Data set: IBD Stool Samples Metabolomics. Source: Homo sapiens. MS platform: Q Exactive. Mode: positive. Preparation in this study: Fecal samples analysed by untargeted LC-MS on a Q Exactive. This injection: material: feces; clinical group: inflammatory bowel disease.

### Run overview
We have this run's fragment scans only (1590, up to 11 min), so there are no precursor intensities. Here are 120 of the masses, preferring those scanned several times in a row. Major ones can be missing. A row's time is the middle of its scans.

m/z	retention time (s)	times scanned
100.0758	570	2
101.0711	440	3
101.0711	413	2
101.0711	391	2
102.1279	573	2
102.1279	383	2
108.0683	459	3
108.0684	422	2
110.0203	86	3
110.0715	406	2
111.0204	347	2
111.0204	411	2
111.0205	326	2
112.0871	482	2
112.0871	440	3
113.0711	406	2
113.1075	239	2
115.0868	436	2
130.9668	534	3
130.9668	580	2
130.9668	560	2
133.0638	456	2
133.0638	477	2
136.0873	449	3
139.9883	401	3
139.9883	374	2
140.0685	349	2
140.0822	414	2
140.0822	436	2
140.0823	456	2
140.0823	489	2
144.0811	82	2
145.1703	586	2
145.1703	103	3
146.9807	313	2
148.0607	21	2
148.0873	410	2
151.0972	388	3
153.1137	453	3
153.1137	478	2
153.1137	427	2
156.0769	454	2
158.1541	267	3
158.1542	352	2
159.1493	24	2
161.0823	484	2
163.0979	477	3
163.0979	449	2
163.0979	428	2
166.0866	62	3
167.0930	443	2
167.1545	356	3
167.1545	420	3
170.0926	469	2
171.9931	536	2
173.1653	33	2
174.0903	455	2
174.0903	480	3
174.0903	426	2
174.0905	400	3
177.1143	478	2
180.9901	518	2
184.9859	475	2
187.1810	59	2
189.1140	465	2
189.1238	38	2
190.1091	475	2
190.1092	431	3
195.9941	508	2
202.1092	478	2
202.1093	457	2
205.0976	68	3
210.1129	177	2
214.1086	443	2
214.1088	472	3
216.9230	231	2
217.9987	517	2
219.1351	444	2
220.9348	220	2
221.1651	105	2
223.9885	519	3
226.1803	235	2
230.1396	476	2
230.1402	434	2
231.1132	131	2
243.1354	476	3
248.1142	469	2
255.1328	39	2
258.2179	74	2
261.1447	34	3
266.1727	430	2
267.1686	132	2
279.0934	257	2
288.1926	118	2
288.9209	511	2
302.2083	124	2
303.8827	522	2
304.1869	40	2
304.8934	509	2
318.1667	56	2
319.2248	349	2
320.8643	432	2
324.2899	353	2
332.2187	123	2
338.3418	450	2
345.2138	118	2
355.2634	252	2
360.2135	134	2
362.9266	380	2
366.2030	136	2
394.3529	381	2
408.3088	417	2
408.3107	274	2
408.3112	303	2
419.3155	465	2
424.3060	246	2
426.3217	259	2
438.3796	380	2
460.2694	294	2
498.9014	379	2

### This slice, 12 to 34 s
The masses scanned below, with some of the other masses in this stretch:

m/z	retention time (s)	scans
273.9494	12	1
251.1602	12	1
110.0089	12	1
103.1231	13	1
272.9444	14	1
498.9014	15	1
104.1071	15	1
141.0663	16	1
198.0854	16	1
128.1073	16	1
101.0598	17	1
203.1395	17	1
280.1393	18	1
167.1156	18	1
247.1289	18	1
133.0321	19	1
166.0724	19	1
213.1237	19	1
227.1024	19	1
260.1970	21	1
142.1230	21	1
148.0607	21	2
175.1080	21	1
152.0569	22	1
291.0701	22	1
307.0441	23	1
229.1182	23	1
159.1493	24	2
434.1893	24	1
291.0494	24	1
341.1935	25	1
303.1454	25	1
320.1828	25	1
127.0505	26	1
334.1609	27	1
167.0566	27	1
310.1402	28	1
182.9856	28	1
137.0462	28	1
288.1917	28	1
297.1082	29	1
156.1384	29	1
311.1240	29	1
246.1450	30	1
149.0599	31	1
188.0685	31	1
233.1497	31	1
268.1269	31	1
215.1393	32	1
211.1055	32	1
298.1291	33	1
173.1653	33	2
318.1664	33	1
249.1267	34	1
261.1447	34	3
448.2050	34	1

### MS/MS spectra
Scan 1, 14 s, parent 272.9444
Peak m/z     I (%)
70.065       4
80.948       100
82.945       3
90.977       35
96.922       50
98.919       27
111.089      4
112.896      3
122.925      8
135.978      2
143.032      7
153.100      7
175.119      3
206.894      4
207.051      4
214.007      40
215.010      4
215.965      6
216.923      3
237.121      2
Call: Reads as inorganic or metal-containing ion. (p = 0.80)

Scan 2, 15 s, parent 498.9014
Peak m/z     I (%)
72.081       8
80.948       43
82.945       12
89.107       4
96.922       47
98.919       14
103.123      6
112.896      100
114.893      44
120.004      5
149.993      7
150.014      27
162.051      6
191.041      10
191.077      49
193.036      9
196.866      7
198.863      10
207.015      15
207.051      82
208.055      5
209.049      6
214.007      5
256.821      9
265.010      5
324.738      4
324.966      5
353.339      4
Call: Small ions: 103.123 C5H15N2+, 72.081 C4H10N+.

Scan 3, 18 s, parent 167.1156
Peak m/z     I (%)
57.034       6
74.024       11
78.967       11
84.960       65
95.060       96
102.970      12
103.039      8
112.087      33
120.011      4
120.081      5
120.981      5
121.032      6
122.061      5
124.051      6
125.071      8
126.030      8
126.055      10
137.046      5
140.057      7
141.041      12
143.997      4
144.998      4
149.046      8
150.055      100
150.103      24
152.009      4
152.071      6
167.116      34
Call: The ion is C7H16N2NaO+. Another ion of the same compound would help confirm this.

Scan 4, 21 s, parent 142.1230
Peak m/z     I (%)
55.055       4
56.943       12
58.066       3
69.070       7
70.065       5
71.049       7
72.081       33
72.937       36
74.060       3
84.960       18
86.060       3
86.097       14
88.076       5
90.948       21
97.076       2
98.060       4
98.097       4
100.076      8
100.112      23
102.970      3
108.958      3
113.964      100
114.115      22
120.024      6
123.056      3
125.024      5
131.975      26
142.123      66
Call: Tentative composition C8H16NO+. Much of the strong signal is not assigned to this ion.

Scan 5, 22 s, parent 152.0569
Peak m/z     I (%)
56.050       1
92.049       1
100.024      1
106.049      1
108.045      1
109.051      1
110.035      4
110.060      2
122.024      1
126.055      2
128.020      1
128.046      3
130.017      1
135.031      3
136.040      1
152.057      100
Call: The ion is C5H6N5O+.

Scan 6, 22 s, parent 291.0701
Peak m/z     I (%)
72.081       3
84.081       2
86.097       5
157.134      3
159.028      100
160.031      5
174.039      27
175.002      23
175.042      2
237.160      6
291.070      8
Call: [M+Na]+ of C10H12N4O5, probably Inosine, O=c1nc[nH]c2c1ncn2C1OC(CO)C(O)C1O. (p = 0.84). Likely class: Purine nucleosides.
Structure candidates for C10H12N4O5 [M+Na]+, most likely first: Inosine, O=c1nc[nH]c2c1ncn2C1OC(CO)C(O)C1O (0.84); other (0.16)
Annotated peaks: 291.070: precursor; 174.039: C4H6N4O4+•; 159.028: C5H4N4NaO+

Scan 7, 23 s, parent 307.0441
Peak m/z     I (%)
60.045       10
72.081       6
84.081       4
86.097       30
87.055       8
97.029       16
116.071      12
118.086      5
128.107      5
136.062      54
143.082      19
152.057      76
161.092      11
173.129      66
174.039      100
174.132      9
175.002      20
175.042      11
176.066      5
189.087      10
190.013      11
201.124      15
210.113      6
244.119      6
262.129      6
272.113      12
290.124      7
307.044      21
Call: Appears at about the same time as scan 6, and together they fit one molecule, C10H12N4O5, as [M+Na]+ there and [M+K]+ here. So this ion is probably C10H12KN4O5+.

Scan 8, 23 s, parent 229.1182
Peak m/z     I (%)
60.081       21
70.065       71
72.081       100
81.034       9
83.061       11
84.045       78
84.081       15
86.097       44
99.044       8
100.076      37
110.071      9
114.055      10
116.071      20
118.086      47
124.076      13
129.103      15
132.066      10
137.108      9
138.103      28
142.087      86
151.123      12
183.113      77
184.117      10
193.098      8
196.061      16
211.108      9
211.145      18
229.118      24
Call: Ion C10H17N2O4+, likely [M+H]+ of C10H16N2O4; structure open. (p = 0.74). Likely class: Carboxylic acids and derivatives. A better scan would help confirm this.
Annotated peaks: 229.118: precursor; 211.108: C10H15N2O3+; 193.098: C10H13N2O2+; 183.113: C9H15N2O2+; 151.123: C9H15N2+; 142.087: C7H12NO2+; 137.108: C8H13N2+; 132.066: C5H10NO3+; 129.103: C6H13N2O+; 124.076: C7H10NO+; 118.086: C5H12NO2+; 116.071: C5H10NO2+; 114.055: C5H8NO2+; 100.076: C5H10NO+; 99.044: C5H7O2+; 86.097: C5H12N+; 84.081: C5H10N+; 84.045: C4H6NO+; 83.061: C4H7N2+; 81.034: C5H5O+; 72.081: C4H10N+; 70.065: C4H8N+; 60.081: C3H10N+

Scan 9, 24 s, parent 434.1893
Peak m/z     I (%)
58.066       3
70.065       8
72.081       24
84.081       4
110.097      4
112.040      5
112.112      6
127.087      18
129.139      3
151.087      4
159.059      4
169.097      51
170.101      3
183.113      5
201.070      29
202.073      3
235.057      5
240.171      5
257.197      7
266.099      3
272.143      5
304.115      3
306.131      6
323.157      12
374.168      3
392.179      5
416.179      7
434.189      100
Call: Ion C17H32N5O4S2+, likely [M+H]+ of C17H31N5O4S2; structure open. (p = 0.87). Likely class: Carboxylic acids and derivatives.
Annotated peaks: 434.189: precursor; 416.179: C17H30N5O3S2+; 392.179: C15H30N5O3S2+; 374.168: C15H28N5O2S2+; 323.157: C12H27N4O2S2+; 306.131: C12H24N3O2S2+; 304.115: C12H22N3O2S2+; 272.143: C12H22N3O2S+; 266.099: C9H20N3O2S2+; 257.197: C12H25N4O2+; 240.171: C12H22N3O2+; 183.113: C9H15N2O2+; 169.097: C8H13N2O2+; 159.059: C6H11N2OS+; 151.087: C8H11N2O+; 129.139: C7H17N2+; 127.087: C6H11N2O+; 112.112: C7H14N+; 112.040: C5H6NO2+; 110.097: C7H12N+; 84.081: C5H10N+; 72.081: C4H10N+; 70.065: C4H8N+; 58.066: C3H8N+

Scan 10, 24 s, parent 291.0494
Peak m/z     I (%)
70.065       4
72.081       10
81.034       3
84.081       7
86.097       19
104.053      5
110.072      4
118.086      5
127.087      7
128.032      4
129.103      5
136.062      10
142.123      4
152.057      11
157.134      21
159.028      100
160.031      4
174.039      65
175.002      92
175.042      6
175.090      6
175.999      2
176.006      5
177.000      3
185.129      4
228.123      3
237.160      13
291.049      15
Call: [M+K]+ of C10H12N4O4; best candidate, uncertain: Deoxyinosine, O=c1[nH]cnc2c1ncn2C1CC(O)C(CO)O1. (p = 0.53).
Structure candidates for C10H12N4O4 [M+K]+, most likely first: Deoxyinosine, O=c1[nH]cnc2c1ncn2C1CC(O)C(CO)O1 (0.53); other (0.47)
Annotated peaks: 291.049: precursor; 174.039: C4H6N4O4+•; 127.087: C6H11N2O+; 110.072: C5H8N3+; 84.081: C5H10N+; 72.081: C4H10N+; 70.065: C4H8N+

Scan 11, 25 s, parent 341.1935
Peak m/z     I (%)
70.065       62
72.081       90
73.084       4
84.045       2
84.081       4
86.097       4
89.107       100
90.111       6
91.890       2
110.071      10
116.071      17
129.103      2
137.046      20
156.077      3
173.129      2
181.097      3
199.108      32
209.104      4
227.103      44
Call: Tentative formulas, best first: C14H25N6O4+ 0.46. Small ions: 137.046 C5H5N4O+, 116.071 C5H10NO2+, 110.071 C5H8N3+, 89.107 C4H13N2+, 72.081 C4H10N+, 70.065 C4H8N+. Commonly read as 70.065 (proline immonium), though other structures fit.

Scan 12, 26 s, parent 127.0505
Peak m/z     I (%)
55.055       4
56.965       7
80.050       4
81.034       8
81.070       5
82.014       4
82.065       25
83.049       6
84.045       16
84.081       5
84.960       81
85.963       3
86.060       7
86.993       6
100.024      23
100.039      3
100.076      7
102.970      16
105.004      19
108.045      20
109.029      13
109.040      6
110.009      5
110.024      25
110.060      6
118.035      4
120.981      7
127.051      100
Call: The ion is C5H7N2O2+.

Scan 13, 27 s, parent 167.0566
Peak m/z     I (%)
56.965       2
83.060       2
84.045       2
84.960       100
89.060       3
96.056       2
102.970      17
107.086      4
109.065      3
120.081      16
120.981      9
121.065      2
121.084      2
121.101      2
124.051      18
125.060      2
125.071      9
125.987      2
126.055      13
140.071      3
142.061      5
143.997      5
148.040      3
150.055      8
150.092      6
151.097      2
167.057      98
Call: Ion C6H7N4O2+, likely [M+H]+ of C6H6N4O2; structure open. Much of the strong signal is not assigned to this ion.

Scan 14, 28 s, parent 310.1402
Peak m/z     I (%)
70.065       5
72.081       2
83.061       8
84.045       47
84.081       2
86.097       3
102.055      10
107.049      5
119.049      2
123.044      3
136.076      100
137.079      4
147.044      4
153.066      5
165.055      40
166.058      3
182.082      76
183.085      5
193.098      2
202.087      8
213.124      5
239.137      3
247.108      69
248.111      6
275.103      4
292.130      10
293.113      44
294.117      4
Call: [M+H]+ of C14H19N3O5; a weak lead is Gln-Tyr, NC(=O)CCC(N)C(=O)NC(Cc1ccc(O)cc1)C(=O)O or something close to it. (p = 0.70).
Annotated peaks: 293.113: C14H17N2O5+; 292.130: C14H18N3O4+; 247.108: C13H15N2O3+; 213.124: C10H17N2O3+; 202.087: C12H12NO2+; 182.082: C9H12NO3+; 165.055: C9H9O3+; 153.066: C7H9N2O2+; 136.076: C8H10NO+; 107.049: C7H7O+; 102.055: C4H8NO2+; 84.045: C4H6NO+; 83.061: C4H7N2+; 70.065: C4H8N+

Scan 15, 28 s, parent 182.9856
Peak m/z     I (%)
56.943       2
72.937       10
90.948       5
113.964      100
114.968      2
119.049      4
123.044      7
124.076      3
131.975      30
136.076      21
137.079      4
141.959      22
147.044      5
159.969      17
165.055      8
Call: Probably not a sample metabolite as such: iron adduct ion, FeC5H7N2O2+. (p = 0.77)

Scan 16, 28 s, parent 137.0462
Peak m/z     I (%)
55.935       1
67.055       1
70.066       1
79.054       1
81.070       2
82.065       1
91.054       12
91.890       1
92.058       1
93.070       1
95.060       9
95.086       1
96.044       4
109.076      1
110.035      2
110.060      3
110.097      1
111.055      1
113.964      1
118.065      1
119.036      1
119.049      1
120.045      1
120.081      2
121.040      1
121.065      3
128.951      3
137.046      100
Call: Tentative composition C5H5N4O+.

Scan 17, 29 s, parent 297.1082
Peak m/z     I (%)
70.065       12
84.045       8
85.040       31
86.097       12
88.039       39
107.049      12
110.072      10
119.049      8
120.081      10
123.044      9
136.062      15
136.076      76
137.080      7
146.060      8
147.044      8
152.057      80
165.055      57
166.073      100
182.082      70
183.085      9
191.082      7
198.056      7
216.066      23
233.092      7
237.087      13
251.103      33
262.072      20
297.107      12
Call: The ion is C13H17N2O6+. (p = 0.93). Likely class: Carboxylic acids and derivatives.
Annotated peaks: 297.107: precursor; 262.072: C13H12NO5+; 251.103: C12H15N2O4+; 237.087: C11H13N2O4+; 233.092: C12H13N2O3+; 216.066: C12H10NO3+; 198.056: C12H8NO2+; 191.082: C10H11N2O2+; 182.082: C9H12NO3+; 165.055: C9H9O3+; 147.044: C9H7O2+; 146.060: C9H8NO+; 136.076: C8H10NO+; 123.044: C7H7O2+; 120.081: C8H10N+; 119.049: C8H7O+; 107.049: C7H7O+; 88.039: C3H6NO2+; 86.097: C5H12N+; 85.040: C3H5N2O+; 84.045: C4H6NO+; 70.065: C4H8N+

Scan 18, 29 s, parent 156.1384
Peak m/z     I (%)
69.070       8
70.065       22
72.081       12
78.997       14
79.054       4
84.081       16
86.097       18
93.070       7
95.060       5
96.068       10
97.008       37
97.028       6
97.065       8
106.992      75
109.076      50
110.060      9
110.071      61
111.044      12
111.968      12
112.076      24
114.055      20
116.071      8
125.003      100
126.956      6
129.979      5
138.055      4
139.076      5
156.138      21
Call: Tentative composition C9H18NO+. Much of the strong signal is not assigned to this ion.

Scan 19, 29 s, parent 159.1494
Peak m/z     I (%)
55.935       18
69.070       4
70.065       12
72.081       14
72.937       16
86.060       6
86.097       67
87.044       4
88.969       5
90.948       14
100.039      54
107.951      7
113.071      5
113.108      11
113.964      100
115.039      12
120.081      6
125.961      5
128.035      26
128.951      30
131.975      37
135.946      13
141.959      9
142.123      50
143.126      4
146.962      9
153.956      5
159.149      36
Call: The ion is C8H19N2O+. Much of the strong signal is not assigned to this ion.

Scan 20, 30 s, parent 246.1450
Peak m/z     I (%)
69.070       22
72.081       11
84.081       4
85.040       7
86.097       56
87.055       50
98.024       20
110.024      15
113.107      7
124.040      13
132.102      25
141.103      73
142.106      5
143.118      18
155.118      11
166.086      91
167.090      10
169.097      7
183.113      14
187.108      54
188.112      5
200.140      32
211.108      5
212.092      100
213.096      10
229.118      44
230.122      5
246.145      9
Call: Ion C10H20N3O4+, likely [M+H]+ of C10H19N3O4; structure open. (p = 0.99).
Structure candidates for C10H19N3O4 [M+H]+, most likely first: Asparaginyl-Isoleucine, CCC(C)C(NC(=O)C(N)CC(N)=O)C(=O)O (0.18); Asn-Leu, CC(C)CC(NC(=O)C(N)CC(N)=O)C(=O)O (0.04); other (0.78)
Annotated peaks: 246.145: precursor; 229.118: C10H17N2O4+; 211.108: C10H15N2O3+; 200.140: C9H18N3O2+; 187.108: C8H15N2O3+; 183.113: C9H15N2O2+; 169.097: C8H13N2O2+; 166.086: C9H12NO2+; 155.118: C8H15N2O+; 143.118: C7H15N2O+; 141.103: C7H13N2O+; 132.102: C6H14NO2+; 124.040: C6H6NO2+; 113.107: C6H13N2+; 110.024: C5H4NO2+; 98.024: C4H4NO2+; 87.055: C3H7N2O+; 86.097: C5H12N+; 85.040: C3H5N2O+; 84.081: C5H10N+; 72.081: C4H10N+; 69.070: C5H9+

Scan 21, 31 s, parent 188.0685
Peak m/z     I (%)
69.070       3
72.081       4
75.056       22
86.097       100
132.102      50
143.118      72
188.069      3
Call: Tentative composition C9H11NNaO2+. Another ion of the same compound would help confirm this. Much of the strong signal is not assigned to this ion.

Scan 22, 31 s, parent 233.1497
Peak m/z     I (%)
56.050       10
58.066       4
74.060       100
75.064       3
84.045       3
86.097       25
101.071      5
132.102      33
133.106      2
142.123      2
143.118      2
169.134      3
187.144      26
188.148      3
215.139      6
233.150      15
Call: Ion C10H21N2O4+, likely [M+H]+ of C10H20N2O4; structure open. (p = 0.99). Likely class: Carboxylic acids and derivatives.
Annotated peaks: 233.150: precursor; 215.139: C10H19N2O3+; 187.144: C9H19N2O2+; 132.102: C6H14NO2+; 101.071: C4H9N2O+; 86.097: C5H12N+; 74.060: C3H8NO+; 56.050: C3H6N+

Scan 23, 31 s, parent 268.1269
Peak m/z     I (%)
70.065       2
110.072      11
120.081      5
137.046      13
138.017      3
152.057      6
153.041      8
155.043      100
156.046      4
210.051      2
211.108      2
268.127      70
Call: Elutes with scan 20, and the two masses fit one molecule, C10H19N3O4, as [M+H]+ there and [M+Na]+ here. That would make the ion C10H19N3NaO4+.
Annotated peaks: 268.127: precursor; 155.043: C4H8N2NaO3+; 120.081: C8H10N+; 110.072: C5H8N3+

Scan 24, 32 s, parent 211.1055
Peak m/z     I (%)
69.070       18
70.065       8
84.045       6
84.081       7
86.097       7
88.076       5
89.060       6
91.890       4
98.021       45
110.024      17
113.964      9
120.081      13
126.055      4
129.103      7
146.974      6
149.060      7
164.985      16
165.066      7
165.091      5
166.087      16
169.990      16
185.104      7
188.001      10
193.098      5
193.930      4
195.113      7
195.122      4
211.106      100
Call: Ion C8H16N2NaO3+, likely [M+Na]+ of C8H16N2O3; structure open. (p = 0.87). Likely class: Carboxylic acids and derivatives. A better scan would help confirm this.
Annotated peaks: 211.106: precursor; 129.103: C6H13N2O+; 126.055: C6H8NO2+; 120.081: C8H10N+; 110.024: C5H4NO2+; 98.021: C2H5NNaO2+; 89.060: C4H9O2+; 88.076: C4H10NO+; 86.097: C5H12N+; 84.081: C5H10N+; 84.045: C4H6NO+; 70.065: C4H8N+; 69.070: C5H9+

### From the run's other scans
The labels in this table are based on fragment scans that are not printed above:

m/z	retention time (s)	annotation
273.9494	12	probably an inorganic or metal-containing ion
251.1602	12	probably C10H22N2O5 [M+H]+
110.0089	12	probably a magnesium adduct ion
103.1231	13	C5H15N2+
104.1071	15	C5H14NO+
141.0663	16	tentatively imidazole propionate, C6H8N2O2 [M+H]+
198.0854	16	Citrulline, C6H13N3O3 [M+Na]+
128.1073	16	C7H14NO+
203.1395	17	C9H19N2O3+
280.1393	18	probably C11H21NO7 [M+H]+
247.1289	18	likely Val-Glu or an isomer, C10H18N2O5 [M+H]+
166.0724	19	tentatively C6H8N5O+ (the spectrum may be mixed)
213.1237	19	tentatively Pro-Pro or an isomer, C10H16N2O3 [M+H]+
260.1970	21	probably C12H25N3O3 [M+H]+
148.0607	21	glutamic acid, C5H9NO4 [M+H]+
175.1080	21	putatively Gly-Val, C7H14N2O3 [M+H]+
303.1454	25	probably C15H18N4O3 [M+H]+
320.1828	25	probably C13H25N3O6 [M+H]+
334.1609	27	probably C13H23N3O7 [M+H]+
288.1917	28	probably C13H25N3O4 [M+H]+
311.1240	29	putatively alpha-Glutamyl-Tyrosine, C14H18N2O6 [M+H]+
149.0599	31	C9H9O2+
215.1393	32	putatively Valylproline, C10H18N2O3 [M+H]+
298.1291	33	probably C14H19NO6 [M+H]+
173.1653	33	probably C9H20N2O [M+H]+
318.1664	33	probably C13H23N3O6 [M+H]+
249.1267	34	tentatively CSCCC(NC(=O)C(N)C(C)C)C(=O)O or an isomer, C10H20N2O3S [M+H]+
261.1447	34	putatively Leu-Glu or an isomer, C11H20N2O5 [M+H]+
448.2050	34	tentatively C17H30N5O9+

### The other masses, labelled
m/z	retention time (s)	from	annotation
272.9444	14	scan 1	probably an inorganic or metal-containing ion
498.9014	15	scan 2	not assigned
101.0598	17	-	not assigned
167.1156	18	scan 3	probably C7H16N2NaO+
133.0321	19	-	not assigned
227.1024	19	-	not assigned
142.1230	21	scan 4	tentatively C8H16NO+ (the spectrum may be mixed)
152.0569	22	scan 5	probably C5H6N5O+
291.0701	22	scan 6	likely Inosine, C10H12N4O5 [M+Na]+
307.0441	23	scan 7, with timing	probably [M+K]+ of the molecule that gives 291.0701 (likely Inosine)
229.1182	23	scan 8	probably C10H16N2O4 [M+H]+
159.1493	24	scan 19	probably C8H19N2O+ (the spectrum may be mixed)
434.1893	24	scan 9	probably C17H31N5O4S2 [M+H]+
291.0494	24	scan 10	tentatively Deoxyinosine, C10H12N4O4 [M+K]+
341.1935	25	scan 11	not assigned
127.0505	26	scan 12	probably C5H7N2O2+
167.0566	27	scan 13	probably C6H6N4O2 [M+H]+ (the spectrum may be mixed)
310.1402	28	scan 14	tentatively Gln-Tyr or an isomer, C14H19N3O5 [M+H]+
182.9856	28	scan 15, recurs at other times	probably an iron adduct ion (perhaps background, or a peak's tail)
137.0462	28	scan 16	tentatively C5H5N4O+
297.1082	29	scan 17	C13H17N2O6+
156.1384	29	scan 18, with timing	probably [M+H-NH3]+ of the molecule that gives 173.1653 (C9H20N2O)
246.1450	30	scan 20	probably C10H19N3O4 [M+H]+
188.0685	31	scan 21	tentatively C9H11NNaO2+ (the spectrum may be mixed)
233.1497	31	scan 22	probably C10H20N2O4 [M+H]+
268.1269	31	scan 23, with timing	probably [M+Na]+ of the molecule that gives 246.1450 (C10H19N3O4)
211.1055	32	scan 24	probably C8H16N2O3 [M+Na]+

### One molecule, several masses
- At 22 s, 2 masses probably come from one molecule, likely Inosine (C10H12N4O5): 291.0701 [M+Na]+ and 307.0441 [M+K]+.
- At 30 s, 2 masses probably come from one molecule, C10H19N3O4: 246.1450 [M+H]+ and 268.1269 [M+Na]+.
- At 33 s, 2 masses probably come from one molecule, C9H20N2O: 173.1653 [M+H]+ and 156.1384 [M+H-NH3]+.